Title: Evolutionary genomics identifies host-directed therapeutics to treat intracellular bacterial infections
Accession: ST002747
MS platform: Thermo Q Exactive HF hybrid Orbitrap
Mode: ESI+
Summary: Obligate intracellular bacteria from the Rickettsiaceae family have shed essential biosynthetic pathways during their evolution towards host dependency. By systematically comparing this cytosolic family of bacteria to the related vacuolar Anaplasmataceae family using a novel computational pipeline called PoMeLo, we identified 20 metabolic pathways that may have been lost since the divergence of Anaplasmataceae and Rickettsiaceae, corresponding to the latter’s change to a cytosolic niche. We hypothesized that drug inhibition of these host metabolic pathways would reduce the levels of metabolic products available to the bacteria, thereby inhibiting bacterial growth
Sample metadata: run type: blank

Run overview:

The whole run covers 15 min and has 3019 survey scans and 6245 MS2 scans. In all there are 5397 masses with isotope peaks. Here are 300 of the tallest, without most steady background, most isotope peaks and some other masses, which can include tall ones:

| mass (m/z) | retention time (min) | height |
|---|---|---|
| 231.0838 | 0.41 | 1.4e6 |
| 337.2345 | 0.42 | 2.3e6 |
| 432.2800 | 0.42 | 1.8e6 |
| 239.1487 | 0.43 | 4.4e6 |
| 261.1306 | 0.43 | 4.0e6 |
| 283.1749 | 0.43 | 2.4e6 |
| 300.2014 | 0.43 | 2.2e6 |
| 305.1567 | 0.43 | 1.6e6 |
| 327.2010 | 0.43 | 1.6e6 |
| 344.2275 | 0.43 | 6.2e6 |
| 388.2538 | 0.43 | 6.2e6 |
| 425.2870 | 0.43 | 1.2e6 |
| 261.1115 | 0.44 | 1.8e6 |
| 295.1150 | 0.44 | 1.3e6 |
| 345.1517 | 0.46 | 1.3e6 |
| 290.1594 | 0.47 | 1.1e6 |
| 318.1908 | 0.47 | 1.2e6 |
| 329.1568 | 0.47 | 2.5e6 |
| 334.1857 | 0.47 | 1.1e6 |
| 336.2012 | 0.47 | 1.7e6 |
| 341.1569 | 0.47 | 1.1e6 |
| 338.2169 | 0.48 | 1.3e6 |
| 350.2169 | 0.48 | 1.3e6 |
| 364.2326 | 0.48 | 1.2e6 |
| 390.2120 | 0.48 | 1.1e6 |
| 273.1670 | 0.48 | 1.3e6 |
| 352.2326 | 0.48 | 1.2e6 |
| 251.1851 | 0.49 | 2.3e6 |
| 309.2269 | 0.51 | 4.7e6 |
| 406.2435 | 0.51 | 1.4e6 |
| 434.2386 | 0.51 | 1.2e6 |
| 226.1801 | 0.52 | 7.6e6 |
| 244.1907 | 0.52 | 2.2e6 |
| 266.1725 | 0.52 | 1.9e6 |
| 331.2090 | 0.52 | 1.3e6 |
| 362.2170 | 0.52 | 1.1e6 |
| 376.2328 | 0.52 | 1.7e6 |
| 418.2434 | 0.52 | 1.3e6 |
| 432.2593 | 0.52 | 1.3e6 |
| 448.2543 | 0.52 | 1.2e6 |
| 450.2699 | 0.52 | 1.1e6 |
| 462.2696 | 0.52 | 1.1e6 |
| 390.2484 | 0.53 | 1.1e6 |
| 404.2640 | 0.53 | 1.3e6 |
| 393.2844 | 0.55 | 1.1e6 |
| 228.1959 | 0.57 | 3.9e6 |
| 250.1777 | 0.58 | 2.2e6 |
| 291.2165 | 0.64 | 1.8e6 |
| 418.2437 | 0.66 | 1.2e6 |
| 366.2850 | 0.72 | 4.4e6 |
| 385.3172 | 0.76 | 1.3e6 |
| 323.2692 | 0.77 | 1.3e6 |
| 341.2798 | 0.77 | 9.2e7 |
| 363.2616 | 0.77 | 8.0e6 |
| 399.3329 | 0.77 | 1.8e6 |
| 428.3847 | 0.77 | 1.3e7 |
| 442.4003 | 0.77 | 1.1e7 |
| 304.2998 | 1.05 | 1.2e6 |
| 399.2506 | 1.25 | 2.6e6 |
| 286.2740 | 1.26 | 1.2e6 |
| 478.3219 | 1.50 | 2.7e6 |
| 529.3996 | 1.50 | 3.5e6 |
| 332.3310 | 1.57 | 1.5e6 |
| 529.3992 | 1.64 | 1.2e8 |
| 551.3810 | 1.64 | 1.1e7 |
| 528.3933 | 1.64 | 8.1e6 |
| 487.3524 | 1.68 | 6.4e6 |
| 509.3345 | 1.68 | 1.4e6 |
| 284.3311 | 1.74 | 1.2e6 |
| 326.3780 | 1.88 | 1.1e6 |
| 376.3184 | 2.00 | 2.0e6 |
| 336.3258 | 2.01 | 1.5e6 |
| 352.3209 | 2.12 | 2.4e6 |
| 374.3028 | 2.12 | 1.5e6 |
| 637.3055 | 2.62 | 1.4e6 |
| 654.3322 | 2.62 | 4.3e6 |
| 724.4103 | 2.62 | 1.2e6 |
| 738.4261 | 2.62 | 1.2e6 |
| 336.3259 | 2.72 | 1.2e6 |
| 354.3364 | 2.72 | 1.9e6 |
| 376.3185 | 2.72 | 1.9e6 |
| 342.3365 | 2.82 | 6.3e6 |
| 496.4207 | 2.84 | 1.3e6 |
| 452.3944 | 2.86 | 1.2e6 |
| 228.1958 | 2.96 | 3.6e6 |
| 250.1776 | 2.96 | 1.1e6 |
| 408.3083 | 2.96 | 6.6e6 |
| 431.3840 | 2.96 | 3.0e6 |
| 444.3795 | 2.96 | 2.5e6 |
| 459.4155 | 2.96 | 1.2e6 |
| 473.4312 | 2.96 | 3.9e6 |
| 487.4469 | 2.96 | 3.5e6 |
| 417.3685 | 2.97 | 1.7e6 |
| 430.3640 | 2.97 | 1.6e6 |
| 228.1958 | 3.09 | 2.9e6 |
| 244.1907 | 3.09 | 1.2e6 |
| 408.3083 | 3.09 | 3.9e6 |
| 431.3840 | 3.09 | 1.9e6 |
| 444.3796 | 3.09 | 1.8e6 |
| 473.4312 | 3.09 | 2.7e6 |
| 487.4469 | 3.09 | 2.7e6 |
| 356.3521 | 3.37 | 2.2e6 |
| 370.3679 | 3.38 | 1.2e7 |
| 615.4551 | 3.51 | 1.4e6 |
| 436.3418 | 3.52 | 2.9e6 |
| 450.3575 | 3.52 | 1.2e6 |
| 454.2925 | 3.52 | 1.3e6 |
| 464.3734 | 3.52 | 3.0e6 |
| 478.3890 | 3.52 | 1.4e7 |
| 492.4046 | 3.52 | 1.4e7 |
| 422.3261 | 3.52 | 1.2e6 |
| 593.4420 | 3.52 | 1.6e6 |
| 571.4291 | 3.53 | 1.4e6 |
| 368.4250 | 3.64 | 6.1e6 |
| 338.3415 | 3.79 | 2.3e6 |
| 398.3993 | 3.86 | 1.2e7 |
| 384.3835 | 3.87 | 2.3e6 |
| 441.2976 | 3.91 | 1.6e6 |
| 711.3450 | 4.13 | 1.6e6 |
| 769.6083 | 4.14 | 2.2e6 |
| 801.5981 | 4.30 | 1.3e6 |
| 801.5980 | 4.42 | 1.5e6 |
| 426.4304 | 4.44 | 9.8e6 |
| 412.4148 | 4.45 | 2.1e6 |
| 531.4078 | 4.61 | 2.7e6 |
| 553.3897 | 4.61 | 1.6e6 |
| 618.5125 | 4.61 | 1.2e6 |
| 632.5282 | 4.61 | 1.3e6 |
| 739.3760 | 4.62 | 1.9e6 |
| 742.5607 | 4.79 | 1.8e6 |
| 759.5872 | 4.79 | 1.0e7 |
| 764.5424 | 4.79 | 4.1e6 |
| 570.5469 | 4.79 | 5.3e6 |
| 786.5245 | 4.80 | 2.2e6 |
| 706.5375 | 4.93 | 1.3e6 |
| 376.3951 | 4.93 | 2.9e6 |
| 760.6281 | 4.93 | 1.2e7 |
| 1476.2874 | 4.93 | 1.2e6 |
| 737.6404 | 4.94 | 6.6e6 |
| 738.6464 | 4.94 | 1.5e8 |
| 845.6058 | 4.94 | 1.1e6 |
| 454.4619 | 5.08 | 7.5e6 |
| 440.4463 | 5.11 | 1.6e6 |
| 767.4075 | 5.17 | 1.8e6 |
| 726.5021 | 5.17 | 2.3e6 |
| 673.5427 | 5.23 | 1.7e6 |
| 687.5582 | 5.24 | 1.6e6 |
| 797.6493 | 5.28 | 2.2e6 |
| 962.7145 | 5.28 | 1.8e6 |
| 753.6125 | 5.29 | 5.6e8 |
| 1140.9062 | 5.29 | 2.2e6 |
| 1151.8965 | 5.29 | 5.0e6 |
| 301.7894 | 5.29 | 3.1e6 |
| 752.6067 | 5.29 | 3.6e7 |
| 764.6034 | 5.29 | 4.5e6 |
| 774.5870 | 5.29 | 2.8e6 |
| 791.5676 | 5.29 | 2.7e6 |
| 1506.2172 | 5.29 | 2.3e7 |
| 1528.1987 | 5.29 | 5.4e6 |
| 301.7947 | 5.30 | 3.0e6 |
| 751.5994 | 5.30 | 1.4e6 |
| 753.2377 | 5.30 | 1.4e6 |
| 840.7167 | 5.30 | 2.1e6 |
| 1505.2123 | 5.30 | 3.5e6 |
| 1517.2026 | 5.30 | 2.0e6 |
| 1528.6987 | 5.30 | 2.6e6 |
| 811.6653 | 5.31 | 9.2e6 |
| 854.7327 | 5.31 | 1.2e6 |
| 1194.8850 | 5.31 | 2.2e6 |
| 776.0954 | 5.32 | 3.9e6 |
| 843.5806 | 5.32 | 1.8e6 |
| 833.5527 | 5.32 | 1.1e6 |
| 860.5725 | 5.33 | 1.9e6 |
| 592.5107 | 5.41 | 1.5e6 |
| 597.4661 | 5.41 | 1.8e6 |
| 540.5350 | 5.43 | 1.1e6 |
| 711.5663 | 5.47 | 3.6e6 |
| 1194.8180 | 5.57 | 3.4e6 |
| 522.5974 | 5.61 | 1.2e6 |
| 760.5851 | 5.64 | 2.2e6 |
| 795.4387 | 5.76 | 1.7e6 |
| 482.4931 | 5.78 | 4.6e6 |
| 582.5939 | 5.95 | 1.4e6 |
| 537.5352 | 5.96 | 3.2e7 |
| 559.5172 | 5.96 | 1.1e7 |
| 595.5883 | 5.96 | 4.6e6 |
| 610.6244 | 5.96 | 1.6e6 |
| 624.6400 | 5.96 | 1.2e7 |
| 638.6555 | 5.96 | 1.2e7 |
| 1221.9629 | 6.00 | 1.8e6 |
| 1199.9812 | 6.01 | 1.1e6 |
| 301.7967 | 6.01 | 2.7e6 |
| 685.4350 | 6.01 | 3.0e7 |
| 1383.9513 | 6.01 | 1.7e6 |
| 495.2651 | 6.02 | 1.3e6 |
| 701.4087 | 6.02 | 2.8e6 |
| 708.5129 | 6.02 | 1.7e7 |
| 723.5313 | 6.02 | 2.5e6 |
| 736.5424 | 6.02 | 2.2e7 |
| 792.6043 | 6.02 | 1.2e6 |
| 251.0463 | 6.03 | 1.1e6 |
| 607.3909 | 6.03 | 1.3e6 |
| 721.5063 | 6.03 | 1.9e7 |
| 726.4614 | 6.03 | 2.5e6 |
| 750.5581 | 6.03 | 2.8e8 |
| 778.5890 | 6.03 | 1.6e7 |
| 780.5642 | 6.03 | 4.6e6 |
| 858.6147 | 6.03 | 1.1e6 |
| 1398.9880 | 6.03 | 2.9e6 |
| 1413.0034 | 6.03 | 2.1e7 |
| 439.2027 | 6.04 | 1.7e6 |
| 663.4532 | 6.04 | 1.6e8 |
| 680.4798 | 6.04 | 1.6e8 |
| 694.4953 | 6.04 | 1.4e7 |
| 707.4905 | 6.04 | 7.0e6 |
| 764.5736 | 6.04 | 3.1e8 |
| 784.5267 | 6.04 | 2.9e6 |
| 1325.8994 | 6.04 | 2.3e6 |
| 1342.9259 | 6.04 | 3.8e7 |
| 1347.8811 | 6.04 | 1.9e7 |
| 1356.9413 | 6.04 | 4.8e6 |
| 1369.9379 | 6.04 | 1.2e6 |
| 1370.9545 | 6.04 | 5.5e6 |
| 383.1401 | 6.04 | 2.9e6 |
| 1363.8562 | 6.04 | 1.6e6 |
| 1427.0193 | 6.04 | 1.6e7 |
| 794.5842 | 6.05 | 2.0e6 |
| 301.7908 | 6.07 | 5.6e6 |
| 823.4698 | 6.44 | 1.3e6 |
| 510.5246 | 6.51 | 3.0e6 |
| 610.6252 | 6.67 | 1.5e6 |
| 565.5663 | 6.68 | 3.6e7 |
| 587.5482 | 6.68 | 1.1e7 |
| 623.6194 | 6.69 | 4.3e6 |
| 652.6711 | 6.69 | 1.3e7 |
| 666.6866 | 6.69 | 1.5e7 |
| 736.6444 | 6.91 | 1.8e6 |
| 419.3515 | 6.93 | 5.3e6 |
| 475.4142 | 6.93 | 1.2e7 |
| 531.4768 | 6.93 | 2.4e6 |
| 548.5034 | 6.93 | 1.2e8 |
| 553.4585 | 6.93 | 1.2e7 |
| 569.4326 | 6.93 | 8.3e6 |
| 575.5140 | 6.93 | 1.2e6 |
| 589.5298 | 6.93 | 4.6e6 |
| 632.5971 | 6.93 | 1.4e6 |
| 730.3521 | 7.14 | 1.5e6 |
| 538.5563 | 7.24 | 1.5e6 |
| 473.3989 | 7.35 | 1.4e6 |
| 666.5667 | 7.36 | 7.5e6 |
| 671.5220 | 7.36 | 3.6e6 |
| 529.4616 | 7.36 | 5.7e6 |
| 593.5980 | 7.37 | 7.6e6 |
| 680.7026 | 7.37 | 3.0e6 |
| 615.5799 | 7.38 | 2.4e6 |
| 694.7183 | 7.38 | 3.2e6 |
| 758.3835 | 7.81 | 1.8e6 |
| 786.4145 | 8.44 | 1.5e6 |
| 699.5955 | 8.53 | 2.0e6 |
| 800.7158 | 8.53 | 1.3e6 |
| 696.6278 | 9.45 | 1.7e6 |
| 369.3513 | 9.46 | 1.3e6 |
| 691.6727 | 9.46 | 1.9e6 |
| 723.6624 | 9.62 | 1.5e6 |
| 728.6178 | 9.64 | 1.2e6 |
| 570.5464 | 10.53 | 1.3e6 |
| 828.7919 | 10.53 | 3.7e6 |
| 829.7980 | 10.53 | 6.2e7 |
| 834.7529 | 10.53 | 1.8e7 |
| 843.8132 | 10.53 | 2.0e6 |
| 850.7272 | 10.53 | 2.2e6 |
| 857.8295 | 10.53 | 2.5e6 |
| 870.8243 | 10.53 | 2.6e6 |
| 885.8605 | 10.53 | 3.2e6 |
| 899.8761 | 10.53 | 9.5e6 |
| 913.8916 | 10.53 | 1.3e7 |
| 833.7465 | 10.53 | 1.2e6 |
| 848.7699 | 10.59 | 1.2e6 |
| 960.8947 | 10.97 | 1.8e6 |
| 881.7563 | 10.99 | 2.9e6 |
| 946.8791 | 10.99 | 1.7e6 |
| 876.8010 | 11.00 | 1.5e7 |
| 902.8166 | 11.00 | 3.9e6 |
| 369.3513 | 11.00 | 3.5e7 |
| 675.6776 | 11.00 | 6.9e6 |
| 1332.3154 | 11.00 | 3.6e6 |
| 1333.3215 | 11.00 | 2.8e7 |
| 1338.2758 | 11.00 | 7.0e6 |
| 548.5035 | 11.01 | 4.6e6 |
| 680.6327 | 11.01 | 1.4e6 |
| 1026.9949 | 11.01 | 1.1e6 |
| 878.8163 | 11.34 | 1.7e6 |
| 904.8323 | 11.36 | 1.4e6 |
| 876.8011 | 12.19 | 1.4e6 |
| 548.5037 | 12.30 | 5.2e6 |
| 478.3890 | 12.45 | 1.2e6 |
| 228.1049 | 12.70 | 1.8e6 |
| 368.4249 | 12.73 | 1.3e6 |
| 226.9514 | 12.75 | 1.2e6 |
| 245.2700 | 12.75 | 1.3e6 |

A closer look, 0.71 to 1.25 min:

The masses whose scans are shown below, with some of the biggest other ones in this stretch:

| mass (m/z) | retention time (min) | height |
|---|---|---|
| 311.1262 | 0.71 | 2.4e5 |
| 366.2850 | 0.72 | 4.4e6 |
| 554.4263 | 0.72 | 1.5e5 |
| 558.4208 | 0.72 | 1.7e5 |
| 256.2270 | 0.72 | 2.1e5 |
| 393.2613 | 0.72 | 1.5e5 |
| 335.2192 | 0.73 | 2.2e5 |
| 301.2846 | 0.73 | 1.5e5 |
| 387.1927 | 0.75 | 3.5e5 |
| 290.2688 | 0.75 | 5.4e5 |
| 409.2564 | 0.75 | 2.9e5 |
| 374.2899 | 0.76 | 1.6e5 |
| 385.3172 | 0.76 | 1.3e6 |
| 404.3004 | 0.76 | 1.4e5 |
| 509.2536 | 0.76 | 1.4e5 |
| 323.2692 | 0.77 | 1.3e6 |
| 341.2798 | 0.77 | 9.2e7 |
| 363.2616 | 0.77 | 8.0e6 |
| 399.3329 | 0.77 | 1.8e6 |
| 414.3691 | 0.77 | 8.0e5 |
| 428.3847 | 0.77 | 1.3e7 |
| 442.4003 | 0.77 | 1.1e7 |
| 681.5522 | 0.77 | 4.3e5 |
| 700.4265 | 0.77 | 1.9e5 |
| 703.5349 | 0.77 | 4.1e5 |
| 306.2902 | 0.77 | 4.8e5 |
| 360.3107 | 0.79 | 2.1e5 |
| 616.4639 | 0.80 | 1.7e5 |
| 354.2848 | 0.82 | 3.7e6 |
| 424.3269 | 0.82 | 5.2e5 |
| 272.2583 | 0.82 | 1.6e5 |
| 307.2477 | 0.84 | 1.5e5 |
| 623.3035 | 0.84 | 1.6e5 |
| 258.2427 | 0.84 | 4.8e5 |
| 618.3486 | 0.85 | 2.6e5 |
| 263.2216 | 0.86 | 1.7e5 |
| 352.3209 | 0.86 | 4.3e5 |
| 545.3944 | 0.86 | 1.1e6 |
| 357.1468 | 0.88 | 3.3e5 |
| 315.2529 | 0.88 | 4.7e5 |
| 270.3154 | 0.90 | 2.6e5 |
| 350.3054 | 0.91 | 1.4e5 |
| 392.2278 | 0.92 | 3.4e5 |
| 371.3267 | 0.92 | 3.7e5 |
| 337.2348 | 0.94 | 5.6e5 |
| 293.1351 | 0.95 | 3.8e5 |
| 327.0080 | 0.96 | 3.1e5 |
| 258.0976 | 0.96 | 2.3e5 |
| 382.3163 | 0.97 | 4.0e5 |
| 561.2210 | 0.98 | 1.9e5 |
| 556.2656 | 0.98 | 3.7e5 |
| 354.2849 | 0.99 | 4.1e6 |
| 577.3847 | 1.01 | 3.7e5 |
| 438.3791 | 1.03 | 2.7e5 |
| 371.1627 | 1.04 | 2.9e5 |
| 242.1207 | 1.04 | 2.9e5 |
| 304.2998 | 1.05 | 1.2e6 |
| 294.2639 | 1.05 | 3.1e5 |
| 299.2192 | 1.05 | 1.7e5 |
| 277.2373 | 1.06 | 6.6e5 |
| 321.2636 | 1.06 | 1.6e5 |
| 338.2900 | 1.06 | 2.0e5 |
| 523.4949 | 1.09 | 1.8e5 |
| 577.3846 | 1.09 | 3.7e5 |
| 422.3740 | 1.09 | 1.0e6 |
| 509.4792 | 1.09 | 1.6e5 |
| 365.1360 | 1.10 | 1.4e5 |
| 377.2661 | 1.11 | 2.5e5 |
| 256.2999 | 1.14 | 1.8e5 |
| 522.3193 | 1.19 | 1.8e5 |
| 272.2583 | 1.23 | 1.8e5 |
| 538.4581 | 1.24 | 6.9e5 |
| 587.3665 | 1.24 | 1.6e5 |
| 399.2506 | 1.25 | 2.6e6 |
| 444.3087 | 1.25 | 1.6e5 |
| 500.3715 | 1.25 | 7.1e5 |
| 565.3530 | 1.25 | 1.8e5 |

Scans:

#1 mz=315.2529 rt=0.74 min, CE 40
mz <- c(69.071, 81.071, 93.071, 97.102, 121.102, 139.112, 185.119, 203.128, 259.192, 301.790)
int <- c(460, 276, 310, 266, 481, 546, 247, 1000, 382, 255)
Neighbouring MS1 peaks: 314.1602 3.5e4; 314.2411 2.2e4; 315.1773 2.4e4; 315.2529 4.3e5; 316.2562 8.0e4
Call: [M+H]+ of Dibutyl sebacate (C18H34O4); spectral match. CCCCOC(=O)CCCCCCCCC(=O)OCCCC. Belongs to Lipids and lipid-like molecules / Fatty Acyls.
Peak formulas, by exact mass: 259.192 C14H27O4+ from *OC(=O)CCCCCCCCC(=O)OCCCC; 203.128 C10H19O4+; 185.119 C10H17O3+; 139.112 C9H15O+; 121.102 C9H13+; 97.102 C7H13+; 93.071 C7H9+; 81.071 C6H9+; 69.071 C5H9+

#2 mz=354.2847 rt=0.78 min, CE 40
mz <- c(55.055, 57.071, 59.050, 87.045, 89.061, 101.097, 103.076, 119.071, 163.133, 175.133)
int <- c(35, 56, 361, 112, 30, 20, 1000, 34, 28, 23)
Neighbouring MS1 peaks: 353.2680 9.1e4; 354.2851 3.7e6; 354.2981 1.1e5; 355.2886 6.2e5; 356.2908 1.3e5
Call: C17H40NO6+; most likely C17H36O6 as [M+NH4]+. No structure assigned. Class: Organooxygen compounds.
Ranked candidates for C17H36O6 [M+NH4]+: CCCCOCCOCCOCOCCOCCOCCCC, p=38%; not listed, p=62%
Peak formulas, by exact mass: 103.076 C5H11O2+; 87.045 C4H7O2+; 59.050 C3H7O+; 57.071 C4H9+

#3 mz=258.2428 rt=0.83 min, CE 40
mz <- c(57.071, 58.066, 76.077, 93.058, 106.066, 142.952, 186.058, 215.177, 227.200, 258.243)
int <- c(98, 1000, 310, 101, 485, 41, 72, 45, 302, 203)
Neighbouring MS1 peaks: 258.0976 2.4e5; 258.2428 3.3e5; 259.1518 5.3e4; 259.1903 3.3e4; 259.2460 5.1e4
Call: C15H32NO2+; most likely C15H31NO2 as [M+H]+. No structure assigned. Class: Fatty Acyls.
Ranked candidates for C15H31NO2 [M+H]+: N-(2-hydroxyethyl)-N-methyldodecanamide, CCCCCCCCCCCC(=O)N(C)CCO, p=10%; not listed, p=90%
Peak formulas, by exact mass: 258.243 C15H32NO2+ precursor; 76.077 C3H10NO+; 58.066 C3H8N+; 57.071 C4H9+

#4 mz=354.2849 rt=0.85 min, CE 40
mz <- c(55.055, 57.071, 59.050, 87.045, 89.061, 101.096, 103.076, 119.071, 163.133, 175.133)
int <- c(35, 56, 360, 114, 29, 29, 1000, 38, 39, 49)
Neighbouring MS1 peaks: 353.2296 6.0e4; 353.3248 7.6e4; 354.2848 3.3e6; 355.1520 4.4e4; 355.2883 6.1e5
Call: C17H40NO6+; most likely C17H36O6 as [M+NH4]+. No structure assigned. Class: Organooxygen compounds.
Ranked candidates for C17H36O6 [M+NH4]+: CCCCOCCOCCOCOCCOCCOCCCC, p=38%; not listed, p=62%
Peak formulas, by exact mass: 175.133 C9H19O3+; 103.076 C5H11O2+; 87.045 C4H7O2+; 59.050 C3H7O+; 57.071 C4H9+

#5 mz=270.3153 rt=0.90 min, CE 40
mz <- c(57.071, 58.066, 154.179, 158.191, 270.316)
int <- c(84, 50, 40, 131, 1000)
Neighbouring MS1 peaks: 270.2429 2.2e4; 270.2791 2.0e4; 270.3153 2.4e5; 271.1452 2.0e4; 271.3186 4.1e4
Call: Ion formula C18H40N+; adduct and structure open. Class: Organonitrogen compounds.
Peak formulas, by exact mass: 270.316 C18H40N+ precursor; 158.191 C10H24N+; 58.066 C3H8N+; 57.071 C4H9+

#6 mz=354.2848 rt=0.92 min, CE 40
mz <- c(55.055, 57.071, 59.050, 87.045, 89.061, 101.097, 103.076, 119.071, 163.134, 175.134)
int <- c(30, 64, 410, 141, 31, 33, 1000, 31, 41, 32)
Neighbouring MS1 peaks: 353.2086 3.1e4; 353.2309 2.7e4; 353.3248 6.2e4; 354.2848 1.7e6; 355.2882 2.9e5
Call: C17H40NO6+; most likely C17H36O6 as [M+NH4]+. No structure assigned. Class: Organooxygen compounds.
Ranked candidates for C17H36O6 [M+NH4]+: CCCCOCCOCCOCOCCOCCOCCCC, p=38%; not listed, p=62%
Peak formulas, by exact mass: 163.134 C8H19O3+; 103.076 C5H11O2+; 87.045 C4H7O2+; 59.050 C3H7O+; 57.071 C4H9+

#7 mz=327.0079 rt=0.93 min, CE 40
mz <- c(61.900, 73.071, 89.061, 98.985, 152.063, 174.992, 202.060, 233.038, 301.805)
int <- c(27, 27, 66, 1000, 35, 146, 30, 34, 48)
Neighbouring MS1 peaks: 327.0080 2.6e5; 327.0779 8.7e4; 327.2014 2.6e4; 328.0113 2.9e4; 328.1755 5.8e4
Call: Ion formula C9H19Cl3O4P+; adduct and structure open. Class: Organic phosphoric acids and derivatives.
Ranked candidates for C9H18Cl3O4P [M+H]+: Tris(1-chloro-2-propyl)phosphate, CC(CCl)OP(=O)(OC(C)CCl)OC(C)CCl, p=28%; bis(1-chloropropan-2-yl) 2-chloropropyl phosphate, CC(Cl)COP(=O)(OC(C)CCl)OC(C)CCl, p=5%; Tris(2-chloropropyl) phosphate, CC(Cl)COP(=O)(OCC(C)Cl)OCC(C)Cl, p=4%; not listed, p=63%

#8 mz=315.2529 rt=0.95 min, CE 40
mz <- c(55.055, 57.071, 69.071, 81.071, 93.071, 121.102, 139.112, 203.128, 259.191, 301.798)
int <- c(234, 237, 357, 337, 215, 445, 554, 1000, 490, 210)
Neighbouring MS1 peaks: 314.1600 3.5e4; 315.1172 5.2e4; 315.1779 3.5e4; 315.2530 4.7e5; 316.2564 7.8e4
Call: [M+H]+ of C18H34O4; best candidate, uncertain: Dibutyl sebacate, CCCCOC(=O)CCCCCCCCC(=O)OCCCC. Class: Fatty Acyls.
Ranked candidates for C18H34O4 [M+H]+: Dibutyl sebacate, CCCCOC(=O)CCCCCCCCC(=O)OCCCC, p=68%; 1-O-butyl 10-O-(2-methylpropyl) decanedioate, CCCCOC(=O)CCCCCCCCC(=O)OCC(C)C, p=4%; not listed, p=28%
Peak formulas, by exact mass: 203.128 C10H19O4+; 139.112 C9H15O+; 121.102 C9H13+; 93.071 C7H9+; 81.071 C6H9+; 69.071 C5H9+; 57.071 C4H9+; 55.055 C4H7+

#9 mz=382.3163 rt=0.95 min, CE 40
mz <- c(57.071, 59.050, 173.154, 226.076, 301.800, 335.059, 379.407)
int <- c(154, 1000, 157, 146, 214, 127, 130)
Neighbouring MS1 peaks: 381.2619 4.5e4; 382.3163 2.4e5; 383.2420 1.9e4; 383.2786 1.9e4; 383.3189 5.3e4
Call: Ion formula probably C19H44NO6+. A better scan would help confirm this.
Ranked candidates for C19H40O6 [M+NH4]+: 1,1,1-tris(2-methoxyethoxy)decane, CCCCCCCCCC(OCCOC)(OCCOC)OCCOC, p=20%; not listed, p=80%
Peak formulas, by exact mass: 59.050 C3H7O+; 57.071 C4H9+

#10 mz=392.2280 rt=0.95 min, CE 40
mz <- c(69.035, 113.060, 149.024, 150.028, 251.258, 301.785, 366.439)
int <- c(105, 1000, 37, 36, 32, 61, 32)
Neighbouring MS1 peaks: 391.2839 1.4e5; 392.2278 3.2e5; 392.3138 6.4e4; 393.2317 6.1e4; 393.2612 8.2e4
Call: Tentatively C=C(C)C(=O)OCCOCCOCCOCCOCCOC(=O)C(=C)C or a related isomer (C18H30O8, [M+NH4]+).
Ranked candidates for C18H30O8 [M+NH4]+: C=C(C)C(=O)OCCOCCOCCOCCOCCOC(=O)C(=C)C, p=37%; not listed, p=63%
Peak formulas, by exact mass: 113.060 C6H9O2+; 69.035 C4H5O+

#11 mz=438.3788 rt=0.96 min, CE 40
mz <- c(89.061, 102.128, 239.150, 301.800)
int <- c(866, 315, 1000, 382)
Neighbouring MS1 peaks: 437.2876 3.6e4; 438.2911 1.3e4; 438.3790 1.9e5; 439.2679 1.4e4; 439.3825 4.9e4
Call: Ion formula C23H52NO6+; adduct and structure open. Class: Organooxygen compounds.
Peak formulas, by exact mass: 239.150 C10H23O6+

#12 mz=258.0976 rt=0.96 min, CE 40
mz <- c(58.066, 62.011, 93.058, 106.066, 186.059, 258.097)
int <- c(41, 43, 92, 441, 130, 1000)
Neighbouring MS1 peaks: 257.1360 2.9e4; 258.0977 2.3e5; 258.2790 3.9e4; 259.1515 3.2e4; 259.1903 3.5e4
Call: Candidate ion formulas, none certain: C11H16NO6+, score 0.46. Low-mass fragments fit 106.066 C7H8N+, 58.066 C3H8N+.

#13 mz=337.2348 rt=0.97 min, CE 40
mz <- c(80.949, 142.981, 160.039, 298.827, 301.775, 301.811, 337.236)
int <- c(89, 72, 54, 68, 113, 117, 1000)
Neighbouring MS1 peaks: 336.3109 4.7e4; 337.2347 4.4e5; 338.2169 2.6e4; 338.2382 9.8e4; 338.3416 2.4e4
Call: Ion formula C18H34NaO4+; adduct and structure open. This ion alone may not settle the call.

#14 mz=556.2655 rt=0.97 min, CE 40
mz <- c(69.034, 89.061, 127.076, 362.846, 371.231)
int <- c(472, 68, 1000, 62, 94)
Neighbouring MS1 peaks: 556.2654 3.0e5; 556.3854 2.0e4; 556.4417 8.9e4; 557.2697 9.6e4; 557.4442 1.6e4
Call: Ion formula probably C29H38N3O8+.
Peak formulas, by exact mass: 127.076 C7H11O2+; 69.034 C4H5O+

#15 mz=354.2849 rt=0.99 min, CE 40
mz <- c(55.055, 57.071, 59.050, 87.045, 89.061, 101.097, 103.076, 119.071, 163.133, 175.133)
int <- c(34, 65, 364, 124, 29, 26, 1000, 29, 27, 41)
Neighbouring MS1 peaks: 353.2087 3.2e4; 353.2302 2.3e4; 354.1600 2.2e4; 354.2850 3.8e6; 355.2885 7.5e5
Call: C17H40NO6+; most likely C17H36O6 as [M+NH4]+. No structure assigned. Class: Organooxygen compounds.
Ranked candidates for C17H36O6 [M+NH4]+: CCCCOCCOCCOCOCCOCCOCCCC, p=38%; not listed, p=62%
Peak formulas, by exact mass: 175.133 C9H19O3+; 103.076 C5H11O2+; 87.045 C4H7O2+; 59.050 C3H7O+; 57.071 C4H9+

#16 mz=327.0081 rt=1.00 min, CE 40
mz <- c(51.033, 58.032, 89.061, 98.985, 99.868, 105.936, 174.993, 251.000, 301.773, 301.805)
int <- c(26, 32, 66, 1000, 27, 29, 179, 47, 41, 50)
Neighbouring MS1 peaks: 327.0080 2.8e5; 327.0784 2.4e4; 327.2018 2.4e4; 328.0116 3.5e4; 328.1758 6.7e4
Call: Ion formula C9H19Cl3O4P+; adduct and structure open.

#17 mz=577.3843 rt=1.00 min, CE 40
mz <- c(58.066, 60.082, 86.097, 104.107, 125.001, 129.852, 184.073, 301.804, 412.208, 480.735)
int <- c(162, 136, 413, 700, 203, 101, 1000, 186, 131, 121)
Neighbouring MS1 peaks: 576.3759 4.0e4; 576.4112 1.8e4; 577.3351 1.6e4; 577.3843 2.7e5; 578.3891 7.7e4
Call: Candidate ion formulas, none certain: C24H59N4O7P2+, score 0.26. Low-mass fragments fit 104.107 C5H14NO+, 86.097 C5H12N+, 60.082 C3H10N+, 58.066 C3H8N+. Possible markers: 104.107 (choline).

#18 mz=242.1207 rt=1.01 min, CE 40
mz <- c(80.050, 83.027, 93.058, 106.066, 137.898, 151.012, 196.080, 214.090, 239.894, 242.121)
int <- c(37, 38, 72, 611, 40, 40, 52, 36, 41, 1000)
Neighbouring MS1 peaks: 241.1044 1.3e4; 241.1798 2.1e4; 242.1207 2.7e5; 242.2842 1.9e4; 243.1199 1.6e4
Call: C12H20NO2S+; most likely C12H19NO2S as [M+H]+. No structure assigned. A better scan would help confirm this.
Peak formulas, by exact mass: 242.121 C12H20NO2S+ precursor; 214.090 C10H16NO2S+; 196.080 C10H14NOS+; 106.066 C7H8N+; 93.058 C6H7N+•; 80.050 C5H6N+

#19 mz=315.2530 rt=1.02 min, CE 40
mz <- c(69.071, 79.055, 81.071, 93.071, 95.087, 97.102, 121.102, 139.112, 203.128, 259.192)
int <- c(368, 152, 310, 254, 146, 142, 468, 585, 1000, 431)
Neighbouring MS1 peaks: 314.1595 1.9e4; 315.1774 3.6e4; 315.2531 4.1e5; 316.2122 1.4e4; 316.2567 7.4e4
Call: [M+H]+ of Dibutyl sebacate (C18H34O4); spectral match. CCCCOC(=O)CCCCCCCCC(=O)OCCCC. Compound class: Lipids and lipid-like molecules / Fatty Acyls.
Peak formulas, by exact mass: 259.192 C14H27O4+ from *OC(=O)CCCCCCCCC(=O)OCCCC; 139.112 C9H15O+; 121.102 C9H13+; 97.102 C7H13+; 95.087 C7H11+; 93.071 C7H9+; 81.071 C6H9+; 79.055 C6H7+; 69.071 C5H9+

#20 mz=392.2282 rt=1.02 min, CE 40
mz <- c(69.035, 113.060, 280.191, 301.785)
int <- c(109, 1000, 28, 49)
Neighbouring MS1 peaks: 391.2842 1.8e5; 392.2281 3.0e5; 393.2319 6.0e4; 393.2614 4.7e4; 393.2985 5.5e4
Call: Tentatively C=C(C)C(=O)OCCOCCOCCOCCOCCOC(=O)C(=C)C or a related isomer (C18H30O8, [M+NH4]+).
Ranked candidates for C18H30O8 [M+NH4]+: C=C(C)C(=O)OCCOCCOCCOCCOCCOC(=O)C(=C)C, p=37%; not listed, p=63%
Peak formulas, by exact mass: 113.060 C6H9O2+; 69.035 C4H5O+

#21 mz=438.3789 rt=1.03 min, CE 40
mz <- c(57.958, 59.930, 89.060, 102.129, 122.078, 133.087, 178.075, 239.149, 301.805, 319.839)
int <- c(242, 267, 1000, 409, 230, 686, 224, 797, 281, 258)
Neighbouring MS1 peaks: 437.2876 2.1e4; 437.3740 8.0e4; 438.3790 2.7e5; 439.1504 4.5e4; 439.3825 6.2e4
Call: Ion formula probably C23H52NO6+. Class: Organooxygen compounds.
Peak formulas, by exact mass: 239.149 C10H23O6+

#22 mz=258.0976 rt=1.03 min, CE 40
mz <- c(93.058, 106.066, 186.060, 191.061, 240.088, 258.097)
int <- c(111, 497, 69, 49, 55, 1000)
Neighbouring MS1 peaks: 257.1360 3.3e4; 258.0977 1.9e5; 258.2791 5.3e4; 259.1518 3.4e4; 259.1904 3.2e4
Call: Candidate ion formulas, none certain: C11H16NO6+, score 0.82. If right, neutral C11H15NO6, [M+H]+. If C11H16NO6+: assigned ions: 240.088 C11H14NO5+, 106.066 C7H8N+. Losses from the precursor: H2O to 240.088.

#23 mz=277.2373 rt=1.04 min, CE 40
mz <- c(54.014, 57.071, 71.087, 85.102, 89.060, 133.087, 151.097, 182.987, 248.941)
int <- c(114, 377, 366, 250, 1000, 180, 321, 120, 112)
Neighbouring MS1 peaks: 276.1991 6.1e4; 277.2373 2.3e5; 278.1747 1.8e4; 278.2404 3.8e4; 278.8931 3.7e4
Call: [M+H]+ of C15H32O4; best candidate, uncertain: 2-[2-(2-nonoxyethoxy)ethoxy]ethanol, CCCCCCCCCOCCOCCOCCO. Class: Organooxygen compounds.
Ranked candidates for C15H32O4 [M+H]+: 2-[2-(2-nonoxyethoxy)ethoxy]ethanol, CCCCCCCCCOCCOCCOCCO, p=63%; not listed, p=37%
Peak formulas, by exact mass: 151.097 C6H15O4+; 85.102 C6H13+; 71.087 C5H11+; 57.071 C4H9+

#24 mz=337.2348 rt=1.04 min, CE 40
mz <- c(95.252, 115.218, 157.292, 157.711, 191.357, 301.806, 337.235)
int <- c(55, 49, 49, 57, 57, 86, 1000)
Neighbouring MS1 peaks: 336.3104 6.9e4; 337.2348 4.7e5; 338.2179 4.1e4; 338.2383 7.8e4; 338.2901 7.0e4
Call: Ion formula probably C18H34NaO4+. This ion alone may not settle the call.

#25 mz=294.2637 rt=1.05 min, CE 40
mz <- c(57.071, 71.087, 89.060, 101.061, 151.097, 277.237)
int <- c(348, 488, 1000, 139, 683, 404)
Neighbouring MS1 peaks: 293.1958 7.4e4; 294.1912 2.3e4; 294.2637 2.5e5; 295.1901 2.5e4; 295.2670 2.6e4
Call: Comes out with scan 23, and the two masses fit one molecule, C15H32O4, as [M+H]+ there and [M+NH4]+ here. [M+NH4]+ of C15H32O4; best candidate, uncertain: 2-[2-(2-nonoxyethoxy)ethoxy]ethanol, CCCCCCCCCOCCOCCOCCO. Class: Organooxygen compounds.
Ranked candidates for C15H32O4 [M+NH4]+: 2-[2-(2-nonoxyethoxy)ethoxy]ethanol, CCCCCCCCCOCCOCCOCCO, p=51%; 2-[2-[2-(7-methyloctoxy)ethoxy]ethoxy]ethanol, CC(C)CCCCCCOCCOCCOCCO, p=3%; not listed, p=46%
Peak formulas, by exact mass: 151.097 C6H15O4+; 101.061 C5H9O2+; 71.087 C5H11+; 57.071 C4H9+

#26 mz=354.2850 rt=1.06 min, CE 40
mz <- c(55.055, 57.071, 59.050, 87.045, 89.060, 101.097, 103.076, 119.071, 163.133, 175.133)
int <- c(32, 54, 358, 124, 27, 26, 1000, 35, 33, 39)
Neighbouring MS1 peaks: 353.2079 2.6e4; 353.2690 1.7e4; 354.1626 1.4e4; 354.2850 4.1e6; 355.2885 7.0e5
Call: C17H40NO6+; most likely C17H36O6 as [M+NH4]+. No structure assigned. Class: Organooxygen compounds.
Ranked candidates for C17H36O6 [M+NH4]+: CCCCOCCOCCOCOCCOCCOCCCC, p=38%; not listed, p=62%
Peak formulas, by exact mass: 103.076 C5H11O2+; 87.045 C4H7O2+; 59.050 C3H7O+; 57.071 C4H9+

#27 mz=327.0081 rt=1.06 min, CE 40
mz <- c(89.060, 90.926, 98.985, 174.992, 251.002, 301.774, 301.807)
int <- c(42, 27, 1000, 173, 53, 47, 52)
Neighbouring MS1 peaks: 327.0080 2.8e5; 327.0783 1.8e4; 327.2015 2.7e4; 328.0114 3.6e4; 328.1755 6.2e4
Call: Ion formula probably C9H19Cl3O4P+.

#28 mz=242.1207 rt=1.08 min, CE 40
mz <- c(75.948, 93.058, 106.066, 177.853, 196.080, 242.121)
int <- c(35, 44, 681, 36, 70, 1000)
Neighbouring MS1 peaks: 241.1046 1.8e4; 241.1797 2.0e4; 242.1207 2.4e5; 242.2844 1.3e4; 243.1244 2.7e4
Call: Ion formula probably C12H20NO2S+. The call may need more than this one scan.
Peak formulas, by exact mass: 242.121 C12H20NO2S+ precursor; 196.080 C10H14NOS+; 106.066 C7H8N+

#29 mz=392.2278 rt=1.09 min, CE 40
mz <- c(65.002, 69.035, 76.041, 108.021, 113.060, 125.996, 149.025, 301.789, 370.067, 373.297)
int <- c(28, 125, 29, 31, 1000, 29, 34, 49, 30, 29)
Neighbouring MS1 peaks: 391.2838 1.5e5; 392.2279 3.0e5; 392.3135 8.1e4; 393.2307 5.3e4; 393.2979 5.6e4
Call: Tentatively C=C(C)C(=O)OCCOCCOCCOCCOCCOC(=O)C(=C)C or a related isomer (C18H30O8, [M+NH4]+).
Ranked candidates for C18H30O8 [M+NH4]+: C=C(C)C(=O)OCCOCCOCCOCCOCCOC(=O)C(=C)C, p=37%; not listed, p=63%
Peak formulas, by exact mass: 113.060 C6H9O2+; 69.035 C4H5O+

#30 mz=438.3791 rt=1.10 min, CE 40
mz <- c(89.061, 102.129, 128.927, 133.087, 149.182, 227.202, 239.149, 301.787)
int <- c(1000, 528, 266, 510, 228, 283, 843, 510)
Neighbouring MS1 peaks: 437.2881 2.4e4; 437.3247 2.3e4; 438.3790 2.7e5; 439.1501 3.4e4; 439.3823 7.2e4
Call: Ion formula C23H52NO6+; adduct and structure open. Class: Organooxygen compounds.
Peak formulas, by exact mass: 227.202 C14H27O2+

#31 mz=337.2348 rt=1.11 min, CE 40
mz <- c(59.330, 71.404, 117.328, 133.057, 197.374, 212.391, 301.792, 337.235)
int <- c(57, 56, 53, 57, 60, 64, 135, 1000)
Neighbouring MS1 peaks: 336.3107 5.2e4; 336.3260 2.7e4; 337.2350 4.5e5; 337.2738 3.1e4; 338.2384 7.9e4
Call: Ion formula C18H34NaO4+; adduct and structure open. This ion alone may not settle the call.

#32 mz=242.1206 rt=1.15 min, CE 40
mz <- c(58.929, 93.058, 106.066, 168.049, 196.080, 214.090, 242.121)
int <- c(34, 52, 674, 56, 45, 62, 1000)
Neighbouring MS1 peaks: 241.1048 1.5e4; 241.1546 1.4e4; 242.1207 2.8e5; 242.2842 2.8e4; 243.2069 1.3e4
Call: Ion formula probably C12H20NO2S+. The call may need more than this one scan.
Peak formulas, by exact mass: 242.121 C12H20NO2S+ precursor; 196.080 C10H14NOS+; 168.049 C8H10NOS+; 106.066 C7H8N+

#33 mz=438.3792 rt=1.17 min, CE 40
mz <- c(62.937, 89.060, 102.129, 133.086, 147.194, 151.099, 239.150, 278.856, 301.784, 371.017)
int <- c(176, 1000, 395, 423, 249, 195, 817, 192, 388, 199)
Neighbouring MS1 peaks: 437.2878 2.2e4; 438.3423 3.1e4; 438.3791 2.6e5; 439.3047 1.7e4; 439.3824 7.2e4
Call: Ion formula probably C23H52NO6+. Class: Organooxygen compounds. A better scan would help confirm this.
Peak formulas, by exact mass: 239.150 C10H23O6+

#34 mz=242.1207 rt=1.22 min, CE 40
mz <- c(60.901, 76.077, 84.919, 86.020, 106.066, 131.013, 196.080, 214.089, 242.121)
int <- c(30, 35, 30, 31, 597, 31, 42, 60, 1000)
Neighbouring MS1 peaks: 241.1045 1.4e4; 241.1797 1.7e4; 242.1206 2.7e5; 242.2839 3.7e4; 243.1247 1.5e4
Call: Ion formula probably C12H20NO2S+. A better scan would help confirm this.
Peak formulas, by exact mass: 242.121 C12H20NO2S+ precursor; 196.080 C10H14NOS+; 106.066 C7H8N+; 76.077 C3H10NO+

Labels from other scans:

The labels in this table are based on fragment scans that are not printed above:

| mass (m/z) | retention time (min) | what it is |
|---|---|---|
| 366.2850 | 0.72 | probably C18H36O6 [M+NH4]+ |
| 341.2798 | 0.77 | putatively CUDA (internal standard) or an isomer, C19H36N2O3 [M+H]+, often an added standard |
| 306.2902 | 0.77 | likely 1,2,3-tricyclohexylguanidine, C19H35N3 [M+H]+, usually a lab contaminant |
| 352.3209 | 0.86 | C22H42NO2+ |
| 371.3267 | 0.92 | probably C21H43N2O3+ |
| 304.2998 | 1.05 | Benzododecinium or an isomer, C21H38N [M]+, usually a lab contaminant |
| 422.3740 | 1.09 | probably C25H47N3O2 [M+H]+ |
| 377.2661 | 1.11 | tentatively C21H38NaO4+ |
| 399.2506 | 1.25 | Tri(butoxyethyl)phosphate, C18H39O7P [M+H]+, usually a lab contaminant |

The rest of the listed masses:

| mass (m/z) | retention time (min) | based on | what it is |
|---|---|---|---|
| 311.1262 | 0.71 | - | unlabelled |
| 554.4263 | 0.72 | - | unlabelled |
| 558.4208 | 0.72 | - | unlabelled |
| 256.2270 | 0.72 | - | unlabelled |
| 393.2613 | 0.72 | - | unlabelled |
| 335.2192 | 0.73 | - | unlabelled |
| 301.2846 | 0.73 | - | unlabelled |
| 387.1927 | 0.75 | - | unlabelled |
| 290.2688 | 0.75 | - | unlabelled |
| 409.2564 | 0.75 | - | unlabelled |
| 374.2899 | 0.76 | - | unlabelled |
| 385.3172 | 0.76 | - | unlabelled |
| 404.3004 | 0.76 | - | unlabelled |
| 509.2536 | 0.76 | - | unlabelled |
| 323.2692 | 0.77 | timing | probably [M+H-H2O]+ of the molecule that gives 341.2798 (putatively CUDA (internal standard) or an isomer), often an added standard |
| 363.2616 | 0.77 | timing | probably [M+Na]+ of the molecule that gives 341.2798 (putatively CUDA (internal standard) or an isomer), often an added standard |
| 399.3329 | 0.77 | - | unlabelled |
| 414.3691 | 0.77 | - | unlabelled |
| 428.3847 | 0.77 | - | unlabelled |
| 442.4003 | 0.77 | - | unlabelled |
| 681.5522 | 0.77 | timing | probably [2M+H]+ of the molecule that gives 341.2798 (putatively CUDA (internal standard) or an isomer), often an added standard |
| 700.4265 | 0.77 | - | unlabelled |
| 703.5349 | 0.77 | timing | probably [2M+Na]+ of the molecule that gives 341.2798 (putatively CUDA (internal standard) or an isomer), often an added standard |
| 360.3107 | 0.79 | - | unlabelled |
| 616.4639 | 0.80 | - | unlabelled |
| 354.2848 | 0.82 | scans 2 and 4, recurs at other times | probably C17H36O6 [M+NH4]+ (perhaps background, or a peak's tail) |
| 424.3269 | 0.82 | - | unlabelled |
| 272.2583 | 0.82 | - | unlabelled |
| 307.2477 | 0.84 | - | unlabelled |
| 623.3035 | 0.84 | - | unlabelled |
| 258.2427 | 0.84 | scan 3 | probably C15H31NO2 [M+H]+ |
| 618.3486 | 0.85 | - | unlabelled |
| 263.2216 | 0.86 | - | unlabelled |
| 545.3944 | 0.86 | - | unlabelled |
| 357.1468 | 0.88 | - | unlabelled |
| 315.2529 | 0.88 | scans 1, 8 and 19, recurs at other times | putatively Dibutyl sebacate, C18H34O4 [M+H]+, usually a lab contaminant (perhaps background, or a peak's tail) |
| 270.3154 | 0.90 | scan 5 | C18H40N+ |
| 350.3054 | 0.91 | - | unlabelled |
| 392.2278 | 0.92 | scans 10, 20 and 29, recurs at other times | tentatively C=C(C)C(=O)OCCOCCOCCOCCOCCOC(=O)C(=C)C or an isomer, C18H30O8 [M+NH4]+, usually a lab contaminant (perhaps background, or a peak's tail) |
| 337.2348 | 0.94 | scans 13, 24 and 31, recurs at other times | probably C18H34NaO4+ (perhaps background, or a peak's tail) |
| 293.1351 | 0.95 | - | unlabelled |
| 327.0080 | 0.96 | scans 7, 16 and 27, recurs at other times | C9H19Cl3O4P+ (perhaps background, or a peak's tail) |
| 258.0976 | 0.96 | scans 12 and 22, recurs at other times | unlabelled (perhaps background, or a peak's tail) |
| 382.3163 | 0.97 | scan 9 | tentatively C19H44NO6+ |
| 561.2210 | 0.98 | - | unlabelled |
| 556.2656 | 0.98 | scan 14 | tentatively C29H38N3O8+ |
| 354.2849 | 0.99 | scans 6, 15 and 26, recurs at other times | probably C17H36O6 [M+NH4]+ (perhaps background, or a peak's tail) |
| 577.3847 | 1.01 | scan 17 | unlabelled |
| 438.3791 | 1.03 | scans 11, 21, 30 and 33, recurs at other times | C23H52NO6+ (perhaps background, or a peak's tail) |
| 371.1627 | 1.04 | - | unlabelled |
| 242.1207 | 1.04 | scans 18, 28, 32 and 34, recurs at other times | probably C12H19NO2S [M+H]+ (perhaps background, or a peak's tail) |
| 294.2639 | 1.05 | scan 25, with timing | probably [M+NH4]+ of the molecule that gives 277.2373 (tentatively 2-[2-(2-nonoxyethoxy)ethoxy]ethanol), usually a lab contaminant |
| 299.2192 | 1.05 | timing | probably [M+Na]+ of the molecule that gives 277.2373 (tentatively 2-[2-(2-nonoxyethoxy)ethoxy]ethanol), usually a lab contaminant |
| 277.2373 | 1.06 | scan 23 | tentatively 2-[2-(2-nonoxyethoxy)ethoxy]ethanol, C15H32O4 [M+H]+, usually a lab contaminant |
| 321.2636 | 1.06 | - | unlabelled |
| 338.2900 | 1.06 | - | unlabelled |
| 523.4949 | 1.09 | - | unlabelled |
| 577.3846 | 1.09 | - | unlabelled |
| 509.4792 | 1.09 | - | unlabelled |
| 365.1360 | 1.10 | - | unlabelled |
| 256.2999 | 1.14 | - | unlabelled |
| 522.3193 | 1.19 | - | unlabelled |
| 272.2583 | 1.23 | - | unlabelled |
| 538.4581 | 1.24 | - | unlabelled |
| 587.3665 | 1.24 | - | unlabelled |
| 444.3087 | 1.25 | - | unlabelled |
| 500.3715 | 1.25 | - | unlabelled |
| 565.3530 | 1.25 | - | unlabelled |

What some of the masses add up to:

- At 0.77 min, 5 masses probably come from one molecule, putatively CUDA (internal standard) or an isomer (C19H36N2O3), often an added standard: 341.2798 [M+H]+, 363.2616 [M+Na]+, 323.2692 [M+H-H2O]+, 681.5522 [2M+H]+ and 703.5349 [2M+Na]+.
- At 1.06 min, 3 masses probably come from one molecule, tentatively 2-[2-(2-nonoxyethoxy)ethoxy]ethanol (C15H32O4), usually a lab contaminant: 277.2373 [M+H]+, 299.2192 [M+Na]+ and 294.2639 [M+NH4]+.